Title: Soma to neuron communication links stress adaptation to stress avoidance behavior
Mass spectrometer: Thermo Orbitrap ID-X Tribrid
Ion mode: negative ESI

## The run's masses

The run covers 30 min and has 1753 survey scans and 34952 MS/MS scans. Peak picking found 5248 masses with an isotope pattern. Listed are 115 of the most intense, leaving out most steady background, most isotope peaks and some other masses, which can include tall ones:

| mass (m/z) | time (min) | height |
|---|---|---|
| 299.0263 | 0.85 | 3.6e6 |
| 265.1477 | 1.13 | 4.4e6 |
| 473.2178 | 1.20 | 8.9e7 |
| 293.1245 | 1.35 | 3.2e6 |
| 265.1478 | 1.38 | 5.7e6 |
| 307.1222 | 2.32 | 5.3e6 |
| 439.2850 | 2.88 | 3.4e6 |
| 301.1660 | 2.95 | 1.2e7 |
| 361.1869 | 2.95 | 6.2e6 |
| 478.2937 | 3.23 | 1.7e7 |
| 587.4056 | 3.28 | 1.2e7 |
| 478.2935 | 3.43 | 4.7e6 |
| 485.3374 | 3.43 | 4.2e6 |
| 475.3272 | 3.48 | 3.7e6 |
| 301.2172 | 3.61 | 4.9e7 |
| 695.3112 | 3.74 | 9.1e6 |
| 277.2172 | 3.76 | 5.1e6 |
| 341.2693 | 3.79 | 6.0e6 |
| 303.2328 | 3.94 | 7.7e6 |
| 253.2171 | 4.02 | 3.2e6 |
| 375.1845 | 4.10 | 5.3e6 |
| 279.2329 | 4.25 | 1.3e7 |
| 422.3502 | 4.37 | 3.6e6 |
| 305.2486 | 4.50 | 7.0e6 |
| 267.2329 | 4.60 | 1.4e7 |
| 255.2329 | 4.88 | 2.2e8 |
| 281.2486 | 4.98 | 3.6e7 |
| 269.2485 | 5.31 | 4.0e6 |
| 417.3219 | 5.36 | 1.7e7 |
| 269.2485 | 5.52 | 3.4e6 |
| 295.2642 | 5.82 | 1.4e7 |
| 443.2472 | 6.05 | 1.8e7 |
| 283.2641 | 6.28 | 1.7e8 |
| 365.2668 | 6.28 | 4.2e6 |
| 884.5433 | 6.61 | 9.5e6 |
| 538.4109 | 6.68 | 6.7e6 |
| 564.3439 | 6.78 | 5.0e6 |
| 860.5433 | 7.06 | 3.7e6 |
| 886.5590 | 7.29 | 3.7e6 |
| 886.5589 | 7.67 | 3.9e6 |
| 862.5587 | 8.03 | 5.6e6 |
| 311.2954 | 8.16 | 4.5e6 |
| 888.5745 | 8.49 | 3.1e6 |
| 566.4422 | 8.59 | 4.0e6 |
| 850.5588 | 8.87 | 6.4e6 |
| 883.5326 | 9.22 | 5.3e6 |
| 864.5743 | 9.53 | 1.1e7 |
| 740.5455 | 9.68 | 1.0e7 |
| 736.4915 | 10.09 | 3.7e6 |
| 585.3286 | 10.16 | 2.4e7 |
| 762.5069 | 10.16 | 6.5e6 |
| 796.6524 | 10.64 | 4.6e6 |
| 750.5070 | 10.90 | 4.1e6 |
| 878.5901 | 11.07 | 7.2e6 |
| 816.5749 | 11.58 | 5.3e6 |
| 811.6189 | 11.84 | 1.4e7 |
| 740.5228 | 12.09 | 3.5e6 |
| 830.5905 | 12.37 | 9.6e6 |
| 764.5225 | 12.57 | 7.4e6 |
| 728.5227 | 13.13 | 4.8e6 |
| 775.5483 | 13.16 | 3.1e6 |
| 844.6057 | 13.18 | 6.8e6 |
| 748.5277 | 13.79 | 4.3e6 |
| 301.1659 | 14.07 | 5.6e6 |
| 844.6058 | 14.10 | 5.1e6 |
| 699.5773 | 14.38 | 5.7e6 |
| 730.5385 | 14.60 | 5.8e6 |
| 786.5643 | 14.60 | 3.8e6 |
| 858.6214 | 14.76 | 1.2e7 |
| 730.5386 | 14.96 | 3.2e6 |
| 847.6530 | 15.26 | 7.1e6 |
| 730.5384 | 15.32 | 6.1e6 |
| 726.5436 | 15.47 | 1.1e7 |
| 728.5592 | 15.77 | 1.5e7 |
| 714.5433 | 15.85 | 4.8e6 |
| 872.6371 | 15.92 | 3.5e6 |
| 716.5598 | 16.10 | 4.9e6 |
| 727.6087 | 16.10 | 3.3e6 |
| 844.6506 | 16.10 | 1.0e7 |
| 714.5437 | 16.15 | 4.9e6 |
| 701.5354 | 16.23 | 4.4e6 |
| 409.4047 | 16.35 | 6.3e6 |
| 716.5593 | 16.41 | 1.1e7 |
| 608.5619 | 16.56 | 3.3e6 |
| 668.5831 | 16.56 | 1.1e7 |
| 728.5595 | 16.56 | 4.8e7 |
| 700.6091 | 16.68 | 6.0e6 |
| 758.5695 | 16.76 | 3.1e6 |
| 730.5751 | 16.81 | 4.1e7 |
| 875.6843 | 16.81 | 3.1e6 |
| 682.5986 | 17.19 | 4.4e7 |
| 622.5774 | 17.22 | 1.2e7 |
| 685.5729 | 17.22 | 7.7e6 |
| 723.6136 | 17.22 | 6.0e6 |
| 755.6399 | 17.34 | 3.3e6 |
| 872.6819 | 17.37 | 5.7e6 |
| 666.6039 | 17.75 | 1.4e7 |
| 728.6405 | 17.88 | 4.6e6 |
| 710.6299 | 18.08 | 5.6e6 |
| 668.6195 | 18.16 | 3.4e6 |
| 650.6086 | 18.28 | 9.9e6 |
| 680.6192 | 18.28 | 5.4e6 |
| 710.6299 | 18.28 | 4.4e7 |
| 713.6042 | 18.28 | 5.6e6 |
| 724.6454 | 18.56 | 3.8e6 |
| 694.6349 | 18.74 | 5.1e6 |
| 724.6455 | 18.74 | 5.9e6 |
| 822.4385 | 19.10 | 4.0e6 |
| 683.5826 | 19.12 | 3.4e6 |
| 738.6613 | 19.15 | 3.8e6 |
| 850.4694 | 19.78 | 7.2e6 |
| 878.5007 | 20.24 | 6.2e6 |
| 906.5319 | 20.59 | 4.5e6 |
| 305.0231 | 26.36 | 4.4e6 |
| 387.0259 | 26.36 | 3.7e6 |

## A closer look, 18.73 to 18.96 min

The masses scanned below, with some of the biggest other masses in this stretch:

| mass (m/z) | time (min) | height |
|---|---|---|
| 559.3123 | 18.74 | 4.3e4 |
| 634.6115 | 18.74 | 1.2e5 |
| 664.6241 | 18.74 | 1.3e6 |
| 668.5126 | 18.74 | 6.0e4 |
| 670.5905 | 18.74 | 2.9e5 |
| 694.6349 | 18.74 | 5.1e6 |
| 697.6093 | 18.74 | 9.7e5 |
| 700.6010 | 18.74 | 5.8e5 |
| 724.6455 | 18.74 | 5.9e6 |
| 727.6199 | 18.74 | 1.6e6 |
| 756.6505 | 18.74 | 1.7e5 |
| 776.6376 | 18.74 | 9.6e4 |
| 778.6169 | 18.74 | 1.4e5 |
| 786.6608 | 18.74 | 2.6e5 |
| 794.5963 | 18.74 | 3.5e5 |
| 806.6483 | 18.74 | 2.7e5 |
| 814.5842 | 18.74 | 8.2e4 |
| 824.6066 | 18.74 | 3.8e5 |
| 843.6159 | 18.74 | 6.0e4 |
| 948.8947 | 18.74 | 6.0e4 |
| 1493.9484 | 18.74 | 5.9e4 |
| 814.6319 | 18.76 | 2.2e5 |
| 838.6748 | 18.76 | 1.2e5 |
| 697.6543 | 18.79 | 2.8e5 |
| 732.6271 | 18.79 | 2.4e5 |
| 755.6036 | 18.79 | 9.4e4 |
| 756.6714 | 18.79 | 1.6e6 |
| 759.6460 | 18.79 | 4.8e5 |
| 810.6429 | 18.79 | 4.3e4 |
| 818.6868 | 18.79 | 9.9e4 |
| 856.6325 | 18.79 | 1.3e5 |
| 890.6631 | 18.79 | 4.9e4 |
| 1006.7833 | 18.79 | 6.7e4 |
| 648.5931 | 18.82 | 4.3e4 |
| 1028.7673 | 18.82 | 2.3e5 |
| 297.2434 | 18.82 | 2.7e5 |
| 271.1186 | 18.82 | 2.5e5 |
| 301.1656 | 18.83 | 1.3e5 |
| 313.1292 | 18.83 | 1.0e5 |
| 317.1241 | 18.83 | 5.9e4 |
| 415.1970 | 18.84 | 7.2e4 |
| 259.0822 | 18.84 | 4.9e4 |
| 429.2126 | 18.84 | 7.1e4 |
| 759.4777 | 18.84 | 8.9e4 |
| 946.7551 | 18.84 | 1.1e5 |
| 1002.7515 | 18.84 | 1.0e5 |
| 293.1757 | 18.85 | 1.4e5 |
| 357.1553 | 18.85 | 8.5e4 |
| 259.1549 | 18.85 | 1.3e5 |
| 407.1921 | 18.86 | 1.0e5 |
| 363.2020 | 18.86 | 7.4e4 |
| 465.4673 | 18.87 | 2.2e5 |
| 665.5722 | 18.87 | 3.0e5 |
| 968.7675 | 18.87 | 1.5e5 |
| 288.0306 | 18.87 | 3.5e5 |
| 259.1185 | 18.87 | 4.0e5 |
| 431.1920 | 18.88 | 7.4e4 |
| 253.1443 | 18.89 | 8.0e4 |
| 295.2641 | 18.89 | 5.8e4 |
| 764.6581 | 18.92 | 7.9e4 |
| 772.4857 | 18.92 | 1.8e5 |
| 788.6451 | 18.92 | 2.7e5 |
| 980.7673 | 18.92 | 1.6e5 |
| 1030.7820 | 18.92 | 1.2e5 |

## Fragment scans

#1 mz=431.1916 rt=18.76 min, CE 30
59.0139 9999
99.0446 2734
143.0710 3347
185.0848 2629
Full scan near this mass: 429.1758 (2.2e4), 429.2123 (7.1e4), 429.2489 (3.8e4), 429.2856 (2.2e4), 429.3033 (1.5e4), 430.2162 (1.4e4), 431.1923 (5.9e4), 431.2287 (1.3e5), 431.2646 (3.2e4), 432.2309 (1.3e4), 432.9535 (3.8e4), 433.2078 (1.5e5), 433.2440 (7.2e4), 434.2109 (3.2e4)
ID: Ion formula C20H31O10-; adduct and structure open. Estimated probability 0.90.
Peak formulas, by exact mass:
59.0139: C2H3O2-
99.0446: C5H7O2-
143.0710: C7H11O3-

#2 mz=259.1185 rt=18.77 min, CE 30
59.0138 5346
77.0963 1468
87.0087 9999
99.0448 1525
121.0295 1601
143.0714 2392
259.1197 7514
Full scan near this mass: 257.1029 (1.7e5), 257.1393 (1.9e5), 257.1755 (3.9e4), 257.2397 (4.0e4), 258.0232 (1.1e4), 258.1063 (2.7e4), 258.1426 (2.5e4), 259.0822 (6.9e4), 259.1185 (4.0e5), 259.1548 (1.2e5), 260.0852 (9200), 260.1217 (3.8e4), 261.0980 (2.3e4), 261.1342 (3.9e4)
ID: Ion formula C12H19O6-; adduct and structure open. Estimated probability 1.00.
Peak formulas, by exact mass:
59.0138: C2H3O2-
87.0087: C3H3O3-
99.0448: C5H7O2-
121.0295: C7H5O2-
143.0714: C7H11O3-
259.1197: C12H19O6- precursor

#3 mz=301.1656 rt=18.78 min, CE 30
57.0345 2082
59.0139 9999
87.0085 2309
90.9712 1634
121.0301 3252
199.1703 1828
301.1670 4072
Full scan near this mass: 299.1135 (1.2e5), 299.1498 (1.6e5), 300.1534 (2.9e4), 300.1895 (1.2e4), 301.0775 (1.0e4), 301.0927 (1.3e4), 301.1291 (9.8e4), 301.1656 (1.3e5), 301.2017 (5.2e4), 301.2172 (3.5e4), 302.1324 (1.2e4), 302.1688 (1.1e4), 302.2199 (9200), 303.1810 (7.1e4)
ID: Ion formula C15H25O6-; adduct and structure open. Estimated probability 0.99.
Peak formulas, by exact mass:
57.0345: C3H5O-
59.0139: C2H3O2-
87.0085: C3H3O3-
121.0301: C7H5O2-
199.1703: C12H23O2-
301.1670: C15H25O6- precursor

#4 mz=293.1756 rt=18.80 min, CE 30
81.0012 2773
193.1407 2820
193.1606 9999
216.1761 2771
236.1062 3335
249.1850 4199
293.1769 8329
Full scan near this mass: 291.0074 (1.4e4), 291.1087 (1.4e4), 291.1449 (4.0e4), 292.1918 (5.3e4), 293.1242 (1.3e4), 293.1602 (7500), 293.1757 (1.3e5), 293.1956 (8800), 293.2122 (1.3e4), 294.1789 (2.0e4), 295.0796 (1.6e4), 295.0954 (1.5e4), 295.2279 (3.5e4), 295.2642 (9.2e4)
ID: Ion formula C17H25O4-; adduct and structure open. Estimated probability 0.93.
Peak formulas, by exact mass:
193.1606: C13H21O-
236.1062: C13H16O4-•
293.1769: C17H25O4- precursor

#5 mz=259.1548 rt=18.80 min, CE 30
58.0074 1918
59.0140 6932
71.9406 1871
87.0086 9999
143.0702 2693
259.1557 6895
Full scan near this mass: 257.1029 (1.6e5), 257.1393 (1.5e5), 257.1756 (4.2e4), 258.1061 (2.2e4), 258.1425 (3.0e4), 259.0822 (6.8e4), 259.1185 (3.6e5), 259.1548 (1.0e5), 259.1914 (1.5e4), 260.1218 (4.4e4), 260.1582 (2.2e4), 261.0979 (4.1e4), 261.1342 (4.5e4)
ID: Ion formula C13H23O5-; adduct and structure open. Estimated probability 0.97.
Peak formulas, by exact mass:
59.0140: C2H3O2-
87.0086: C3H3O3-
259.1557: C13H23O5- precursor

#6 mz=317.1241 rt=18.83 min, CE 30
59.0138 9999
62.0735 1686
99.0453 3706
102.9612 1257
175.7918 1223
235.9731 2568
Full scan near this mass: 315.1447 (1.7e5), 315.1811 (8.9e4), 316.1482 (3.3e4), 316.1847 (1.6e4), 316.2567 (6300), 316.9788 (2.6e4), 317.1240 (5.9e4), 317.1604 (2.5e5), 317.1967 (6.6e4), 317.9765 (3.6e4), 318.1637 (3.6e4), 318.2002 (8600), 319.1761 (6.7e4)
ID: Best ion formula, uncertain: C14H21O8-. This scan alone may not settle the call. Estimated probability 0.90. The spectrum may be mixed.
Peak formulas, by exact mass:
59.0138: C2H3O2-
99.0453: C5H7O2-

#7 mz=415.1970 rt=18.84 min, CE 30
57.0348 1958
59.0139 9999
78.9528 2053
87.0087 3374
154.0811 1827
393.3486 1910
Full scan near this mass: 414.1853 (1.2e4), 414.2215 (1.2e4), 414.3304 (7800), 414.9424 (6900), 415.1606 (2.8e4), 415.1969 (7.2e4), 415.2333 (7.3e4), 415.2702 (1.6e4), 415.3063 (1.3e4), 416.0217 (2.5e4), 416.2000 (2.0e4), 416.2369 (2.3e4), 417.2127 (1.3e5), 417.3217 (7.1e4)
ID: Ion formula C20H31O9-; adduct and structure open. Estimated probability 0.96.
Peak formulas, by exact mass:
57.0348: C3H5O-
59.0139: C2H3O2-
87.0087: C3H3O3-

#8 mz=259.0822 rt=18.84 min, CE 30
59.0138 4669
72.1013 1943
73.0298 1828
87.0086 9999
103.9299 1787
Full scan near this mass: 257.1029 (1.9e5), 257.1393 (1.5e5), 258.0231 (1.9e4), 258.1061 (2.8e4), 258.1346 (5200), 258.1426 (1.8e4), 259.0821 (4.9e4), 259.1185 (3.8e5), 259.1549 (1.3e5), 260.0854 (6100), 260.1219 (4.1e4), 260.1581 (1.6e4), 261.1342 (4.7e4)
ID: Best ion formula, uncertain: C11H15O7-. Estimated probability 0.85. The spectrum may be mixed.
Peak formulas, by exact mass:
59.0138: C2H3O2-
73.0298: C3H5O2-
87.0086: C3H3O3-
Possible structures for C11H16O7 [M-H]- (probability):
CCCCC(=O)OCC(O)C1OC(=O)C(O)=C1O (18%)
CC(=O)OC1C(C)OC(O)(C(C)=O)C1(O)C(C)=O (6%)
not listed (76%)

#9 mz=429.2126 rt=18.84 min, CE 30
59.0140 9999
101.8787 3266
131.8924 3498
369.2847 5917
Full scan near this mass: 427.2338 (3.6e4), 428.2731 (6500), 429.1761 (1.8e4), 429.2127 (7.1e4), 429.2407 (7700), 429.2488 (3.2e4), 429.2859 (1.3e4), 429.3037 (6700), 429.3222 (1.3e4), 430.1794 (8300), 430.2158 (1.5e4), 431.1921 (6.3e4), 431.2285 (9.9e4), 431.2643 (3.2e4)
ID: Best ion formula, uncertain: C21H33O9-. This scan alone may not settle the call. Much of the strong signal is not assigned to this ion. The spectrum may be mixed.

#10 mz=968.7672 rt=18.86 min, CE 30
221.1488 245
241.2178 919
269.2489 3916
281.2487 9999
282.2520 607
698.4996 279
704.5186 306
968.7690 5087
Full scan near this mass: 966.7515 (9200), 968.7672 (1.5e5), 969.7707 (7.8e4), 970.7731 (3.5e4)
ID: Ion C56H107NO9P-, likely [M-H]- of C56H108NO9P; structure open. Estimated probability 0.74. Class: Glycerophospholipids.
Peak formulas, by exact mass:
241.2178: C15H29O2-
269.2489: C17H33O2-
281.2487: C18H33O2-
968.7690: C56H107NO9P- precursor
Possible structures for C56H108NO9P [M-H]- (probability):
CCCCCCC=CCCCCCCCCCC(=O)OCC(COP(=O)(O)OCCNC(=O)CCCCCCCCCCCCCCC)OC(=O)CCCCCCCCCCCCCCCC (9%)
CCCCCCCCC=CCCCCCCCC(=O)OC(COC(=O)CCCCCCCCCCCCCCCC)COP(=O)(O)OCCNC(=O)CCCCCCCCCCCCCCC (7%)
not listed (84%)

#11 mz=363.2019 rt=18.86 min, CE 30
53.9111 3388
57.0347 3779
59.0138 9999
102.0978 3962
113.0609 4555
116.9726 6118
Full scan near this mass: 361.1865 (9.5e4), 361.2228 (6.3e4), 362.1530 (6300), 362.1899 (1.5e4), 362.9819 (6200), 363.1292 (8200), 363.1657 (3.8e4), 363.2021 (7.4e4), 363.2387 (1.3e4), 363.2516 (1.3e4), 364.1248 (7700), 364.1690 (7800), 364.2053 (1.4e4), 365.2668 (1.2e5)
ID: Best ion formula, uncertain: C17H31O8-. Estimated probability 0.59. The spectrum may be mixed.
Peak formulas, by exact mass:
57.0347: C3H5O-
59.0138: C2H3O2-
113.0609: C6H9O2-

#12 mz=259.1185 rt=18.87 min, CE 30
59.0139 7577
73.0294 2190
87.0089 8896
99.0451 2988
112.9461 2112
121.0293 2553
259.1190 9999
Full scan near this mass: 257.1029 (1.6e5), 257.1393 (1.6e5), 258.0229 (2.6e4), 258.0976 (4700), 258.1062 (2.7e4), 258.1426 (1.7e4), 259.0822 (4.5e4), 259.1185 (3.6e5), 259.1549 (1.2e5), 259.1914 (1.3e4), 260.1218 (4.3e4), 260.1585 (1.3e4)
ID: Ion formula C12H19O6-; adduct and structure open. Estimated probability 1.00.
Peak formulas, by exact mass:
59.0139: C2H3O2-
73.0294: C3H5O2-
87.0089: C3H3O3-
99.0451: C5H7O2-
121.0293: C7H5O2-
259.1190: C12H19O6- precursor

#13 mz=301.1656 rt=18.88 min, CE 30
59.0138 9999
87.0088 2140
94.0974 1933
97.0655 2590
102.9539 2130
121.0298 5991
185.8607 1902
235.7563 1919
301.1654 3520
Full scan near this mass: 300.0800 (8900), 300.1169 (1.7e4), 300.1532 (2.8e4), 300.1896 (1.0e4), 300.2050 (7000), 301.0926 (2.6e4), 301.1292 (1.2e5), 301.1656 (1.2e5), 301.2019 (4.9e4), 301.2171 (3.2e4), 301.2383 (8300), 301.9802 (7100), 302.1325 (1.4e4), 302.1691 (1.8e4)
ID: Ion formula C15H25O6-; adduct and structure open. Estimated probability 0.99.
Peak formulas, by exact mass:
59.0138: C2H3O2-
87.0088: C3H3O3-
97.0655: C6H9O-
121.0298: C7H5O2-
301.1654: C15H25O6- precursor

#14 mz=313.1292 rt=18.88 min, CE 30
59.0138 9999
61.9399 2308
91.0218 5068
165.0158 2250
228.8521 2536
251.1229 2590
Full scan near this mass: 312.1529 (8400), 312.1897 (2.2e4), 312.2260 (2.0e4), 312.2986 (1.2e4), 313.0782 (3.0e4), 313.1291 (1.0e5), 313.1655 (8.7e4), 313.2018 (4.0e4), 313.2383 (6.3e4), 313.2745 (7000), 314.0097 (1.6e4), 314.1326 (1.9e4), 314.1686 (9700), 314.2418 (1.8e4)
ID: Ion formula C15H21O7-; adduct and structure open. This ion alone may not settle the call. The spectrum may be mixed.

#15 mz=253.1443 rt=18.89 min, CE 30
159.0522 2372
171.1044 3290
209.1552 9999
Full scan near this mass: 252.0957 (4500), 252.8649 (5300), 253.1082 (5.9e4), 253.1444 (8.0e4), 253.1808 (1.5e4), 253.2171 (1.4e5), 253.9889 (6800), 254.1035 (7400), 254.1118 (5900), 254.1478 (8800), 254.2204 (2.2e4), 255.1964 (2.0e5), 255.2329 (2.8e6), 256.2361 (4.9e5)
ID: Ion C14H21O4-, likely [M-H]- of C14H22O4; structure open. Estimated probability 0.73. The spectrum may be mixed.
Peak formulas, by exact mass:
209.1552: C13H21O2- (CO2 lost)
Possible structures for C14H22O4 [M-H]- (probability):
C=C1C(=O)OC(CCCCCCCC)C1C(=O)O (26%)
4-methyl-2-octyl-5-oxo-2H-furan-3-carboxylic acid, CCCCCCCCC1OC(=O)C(C)=C1C(=O)O (5%)
not listed (69%)

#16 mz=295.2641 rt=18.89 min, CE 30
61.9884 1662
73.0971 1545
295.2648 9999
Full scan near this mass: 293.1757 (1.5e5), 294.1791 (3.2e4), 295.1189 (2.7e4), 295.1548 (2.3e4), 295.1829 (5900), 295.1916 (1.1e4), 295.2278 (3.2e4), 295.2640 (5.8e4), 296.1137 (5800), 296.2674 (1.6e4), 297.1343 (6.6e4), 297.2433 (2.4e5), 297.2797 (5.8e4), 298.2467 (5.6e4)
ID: Best ion formula, uncertain: C19H35O2-. This scan alone may not settle the call. The spectrum may be mixed.

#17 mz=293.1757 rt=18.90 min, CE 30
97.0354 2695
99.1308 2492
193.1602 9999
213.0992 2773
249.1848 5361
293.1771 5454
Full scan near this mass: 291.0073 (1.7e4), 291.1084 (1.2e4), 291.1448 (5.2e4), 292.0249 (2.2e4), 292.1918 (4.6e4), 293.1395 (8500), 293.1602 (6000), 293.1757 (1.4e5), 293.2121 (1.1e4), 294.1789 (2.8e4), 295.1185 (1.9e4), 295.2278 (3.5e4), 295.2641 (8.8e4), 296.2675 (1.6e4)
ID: Ion C17H25O4-, likely [M-H]- of C17H26O4; structure open.

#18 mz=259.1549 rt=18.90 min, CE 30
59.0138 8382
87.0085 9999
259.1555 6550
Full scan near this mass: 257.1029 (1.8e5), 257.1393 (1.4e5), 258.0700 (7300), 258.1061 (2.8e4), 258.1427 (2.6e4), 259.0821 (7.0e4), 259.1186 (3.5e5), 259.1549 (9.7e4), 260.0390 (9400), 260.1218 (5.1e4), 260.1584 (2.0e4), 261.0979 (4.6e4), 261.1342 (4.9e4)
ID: Ion formula C13H23O5-; adduct and structure open. Estimated probability 0.99.
Peak formulas, by exact mass:
59.0138: C2H3O2-
87.0085: C3H3O3-
259.1555: C13H23O5- precursor

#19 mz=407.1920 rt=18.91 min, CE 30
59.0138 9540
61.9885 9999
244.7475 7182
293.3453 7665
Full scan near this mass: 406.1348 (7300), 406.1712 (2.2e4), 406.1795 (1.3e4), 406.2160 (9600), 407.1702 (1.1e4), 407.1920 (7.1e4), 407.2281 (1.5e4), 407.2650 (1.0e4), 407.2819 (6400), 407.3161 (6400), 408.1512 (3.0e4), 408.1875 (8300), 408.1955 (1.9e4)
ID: Best ion formula, uncertain: C18H31O10-. This scan alone may not settle the call. Much of the strong signal is not assigned to this ion.

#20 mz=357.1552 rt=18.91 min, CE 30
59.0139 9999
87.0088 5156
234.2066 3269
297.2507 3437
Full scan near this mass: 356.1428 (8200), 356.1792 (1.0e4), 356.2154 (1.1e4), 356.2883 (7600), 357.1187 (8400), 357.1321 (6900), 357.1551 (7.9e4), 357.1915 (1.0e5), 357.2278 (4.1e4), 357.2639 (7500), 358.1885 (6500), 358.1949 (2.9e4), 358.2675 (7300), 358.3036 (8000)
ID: Ion formula C17H25O8-; adduct and structure open. This scan alone may not settle the call. Estimated probability 0.94. The spectrum may be mixed.
Peak formulas, by exact mass:
59.0139: C2H3O2-
87.0088: C3H3O3-

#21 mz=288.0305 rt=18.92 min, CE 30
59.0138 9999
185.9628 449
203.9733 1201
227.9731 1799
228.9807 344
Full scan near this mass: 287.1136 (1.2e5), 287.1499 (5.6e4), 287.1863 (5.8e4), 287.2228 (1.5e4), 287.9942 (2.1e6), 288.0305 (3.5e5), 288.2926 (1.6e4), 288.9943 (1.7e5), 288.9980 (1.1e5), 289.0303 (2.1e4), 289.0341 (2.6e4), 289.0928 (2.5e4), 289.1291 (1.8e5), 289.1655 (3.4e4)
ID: Tentative formulas, best first: C11H12Cl2N3O2- 0.25. The spectrum may be mixed.

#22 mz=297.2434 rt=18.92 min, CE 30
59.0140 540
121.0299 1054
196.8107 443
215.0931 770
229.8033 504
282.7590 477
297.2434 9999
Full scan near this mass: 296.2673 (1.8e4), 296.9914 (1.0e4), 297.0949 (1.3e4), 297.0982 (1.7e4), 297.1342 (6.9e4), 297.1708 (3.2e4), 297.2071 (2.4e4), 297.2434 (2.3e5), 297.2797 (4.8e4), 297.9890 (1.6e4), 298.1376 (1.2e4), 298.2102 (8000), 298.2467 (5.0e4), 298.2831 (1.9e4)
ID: Best ion formula, uncertain: C18H33O3-. This scan alone may not settle the call. The spectrum may be mixed.

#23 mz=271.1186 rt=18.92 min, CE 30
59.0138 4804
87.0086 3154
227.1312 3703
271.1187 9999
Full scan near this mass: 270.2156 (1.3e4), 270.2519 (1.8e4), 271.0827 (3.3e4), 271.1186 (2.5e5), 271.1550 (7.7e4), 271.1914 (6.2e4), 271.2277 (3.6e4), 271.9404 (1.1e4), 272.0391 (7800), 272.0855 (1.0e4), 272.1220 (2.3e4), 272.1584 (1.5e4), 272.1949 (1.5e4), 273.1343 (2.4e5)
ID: Ion formula C13H19O6-; adduct and structure open. This scan alone may not settle the call. Estimated probability 0.96.
Peak formulas, by exact mass:
59.0138: C2H3O2-
87.0086: C3H3O3-
271.1187: C13H19O6- precursor

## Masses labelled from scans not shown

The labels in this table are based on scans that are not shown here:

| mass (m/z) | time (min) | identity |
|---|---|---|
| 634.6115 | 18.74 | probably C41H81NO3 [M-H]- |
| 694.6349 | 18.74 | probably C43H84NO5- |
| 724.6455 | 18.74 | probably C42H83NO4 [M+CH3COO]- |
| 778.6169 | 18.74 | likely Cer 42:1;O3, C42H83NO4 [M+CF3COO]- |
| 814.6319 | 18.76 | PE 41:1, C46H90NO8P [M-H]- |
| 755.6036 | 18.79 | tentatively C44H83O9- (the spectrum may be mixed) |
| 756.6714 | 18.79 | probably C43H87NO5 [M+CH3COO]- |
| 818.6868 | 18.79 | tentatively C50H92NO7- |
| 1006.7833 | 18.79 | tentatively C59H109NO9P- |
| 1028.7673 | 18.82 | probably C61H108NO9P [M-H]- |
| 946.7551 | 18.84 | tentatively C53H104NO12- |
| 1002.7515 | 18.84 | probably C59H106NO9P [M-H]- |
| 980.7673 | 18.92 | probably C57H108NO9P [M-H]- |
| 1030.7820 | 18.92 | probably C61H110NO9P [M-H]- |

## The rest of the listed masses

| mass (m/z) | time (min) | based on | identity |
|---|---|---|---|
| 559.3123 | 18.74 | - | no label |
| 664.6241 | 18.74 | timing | probably [M-H]- of the molecule that gives 778.6169 (likely Cer 42:1;O3) |
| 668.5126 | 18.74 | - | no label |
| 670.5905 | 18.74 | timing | probably [M+Cl]- of the molecule that gives 634.6115 (C41H81NO3) |
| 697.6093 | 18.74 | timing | probably [M+NO3]- of the molecule that gives 634.6115 (C41H81NO3) |
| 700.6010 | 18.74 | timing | probably [M+Cl]- of the molecule that gives 778.6169 (likely Cer 42:1;O3) |
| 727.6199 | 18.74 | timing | probably [M+NO3]- of the molecule that gives 778.6169 (likely Cer 42:1;O3) |
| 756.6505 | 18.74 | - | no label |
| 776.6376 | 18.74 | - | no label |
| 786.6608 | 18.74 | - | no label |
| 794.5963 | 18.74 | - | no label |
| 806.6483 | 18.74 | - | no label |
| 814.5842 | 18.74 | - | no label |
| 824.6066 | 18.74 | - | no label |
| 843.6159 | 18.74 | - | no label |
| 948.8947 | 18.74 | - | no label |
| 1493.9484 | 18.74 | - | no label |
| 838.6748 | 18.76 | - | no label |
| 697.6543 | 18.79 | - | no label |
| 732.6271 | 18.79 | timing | probably [M+Cl]- of the molecule that gives 756.6714 (C43H87NO5) |
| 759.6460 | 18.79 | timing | probably [M+NO3]- of the molecule that gives 756.6714 (C43H87NO5) |
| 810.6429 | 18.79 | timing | probably [M+CF3COO]- of the molecule that gives 756.6714 (C43H87NO5) |
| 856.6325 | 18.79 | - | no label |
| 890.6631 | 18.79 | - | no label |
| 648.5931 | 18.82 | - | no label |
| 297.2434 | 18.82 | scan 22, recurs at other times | tentatively C18H33O3- (the spectrum may be mixed) (perhaps background, or a peak's tail) |
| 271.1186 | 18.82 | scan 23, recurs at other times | probably C13H19O6- (perhaps background, or a peak's tail) |
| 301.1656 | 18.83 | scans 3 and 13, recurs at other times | C15H25O6- (perhaps background, or a peak's tail) |
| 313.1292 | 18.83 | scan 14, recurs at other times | probably C15H21O7- (the spectrum may be mixed) (perhaps background, or a peak's tail) |
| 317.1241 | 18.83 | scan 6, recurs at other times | tentatively C14H21O8- (the spectrum may be mixed) (perhaps background, or a peak's tail) |
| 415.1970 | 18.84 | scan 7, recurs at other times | C20H31O9- (perhaps background, or a peak's tail) |
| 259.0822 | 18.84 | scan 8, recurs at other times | tentatively C11H15O7- (the spectrum may be mixed) (perhaps background, or a peak's tail) |
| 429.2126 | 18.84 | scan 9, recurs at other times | tentatively C21H33O9- (the spectrum may be mixed) (perhaps background, or a peak's tail) |
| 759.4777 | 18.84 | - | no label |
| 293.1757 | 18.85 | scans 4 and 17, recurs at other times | probably C17H26O4 [M-H]- (perhaps background, or a peak's tail) |
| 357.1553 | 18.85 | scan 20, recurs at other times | probably C17H25O8- (the spectrum may be mixed) (perhaps background, or a peak's tail) |
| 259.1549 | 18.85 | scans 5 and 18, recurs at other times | C13H23O5- (perhaps background, or a peak's tail) |
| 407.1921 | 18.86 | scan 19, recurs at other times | tentatively C18H31O10- (the spectrum may be mixed) (perhaps background, or a peak's tail) |
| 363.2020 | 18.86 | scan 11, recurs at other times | tentatively C17H31O8- (the spectrum may be mixed) (perhaps background, or a peak's tail) |
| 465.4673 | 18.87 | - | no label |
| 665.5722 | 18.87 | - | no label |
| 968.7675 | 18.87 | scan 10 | probably C56H108NO9P [M-H]- |
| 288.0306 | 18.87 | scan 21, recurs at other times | no label (perhaps background, or a peak's tail) |
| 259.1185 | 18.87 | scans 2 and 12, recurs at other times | C12H19O6- (perhaps background, or a peak's tail) |
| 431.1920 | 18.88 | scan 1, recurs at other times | C20H31O10- (perhaps background, or a peak's tail) |
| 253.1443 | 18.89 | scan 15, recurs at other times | probably C14H22O4 [M-H]- (the spectrum may be mixed) (perhaps background, or a peak's tail) |
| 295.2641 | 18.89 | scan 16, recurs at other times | tentatively C19H35O2- (the spectrum may be mixed) (perhaps background, or a peak's tail) |
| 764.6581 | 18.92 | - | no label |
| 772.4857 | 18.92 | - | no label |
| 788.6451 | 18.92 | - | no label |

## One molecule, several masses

- At 18.74 min, 4 masses probably come from one molecule, likely Cer 42:1;O3 (C42H83NO4): 778.6169 [M+CF3COO]-, 664.6241 [M-H]-, 700.6010 [M+Cl]- and 727.6199 [M+NO3]-.
- At 18.74 min, 3 masses probably come from one molecule, C41H81NO3: 634.6115 [M-H]-, 670.5905 [M+Cl]- and 697.6093 [M+NO3]-.
- At 18.79 min, 4 masses probably come from one molecule, C43H87NO5: 756.6714 [M+CH3COO]-, 732.6271 [M+Cl]-, 759.6460 [M+NO3]- and 810.6429 [M+CF3COO]-.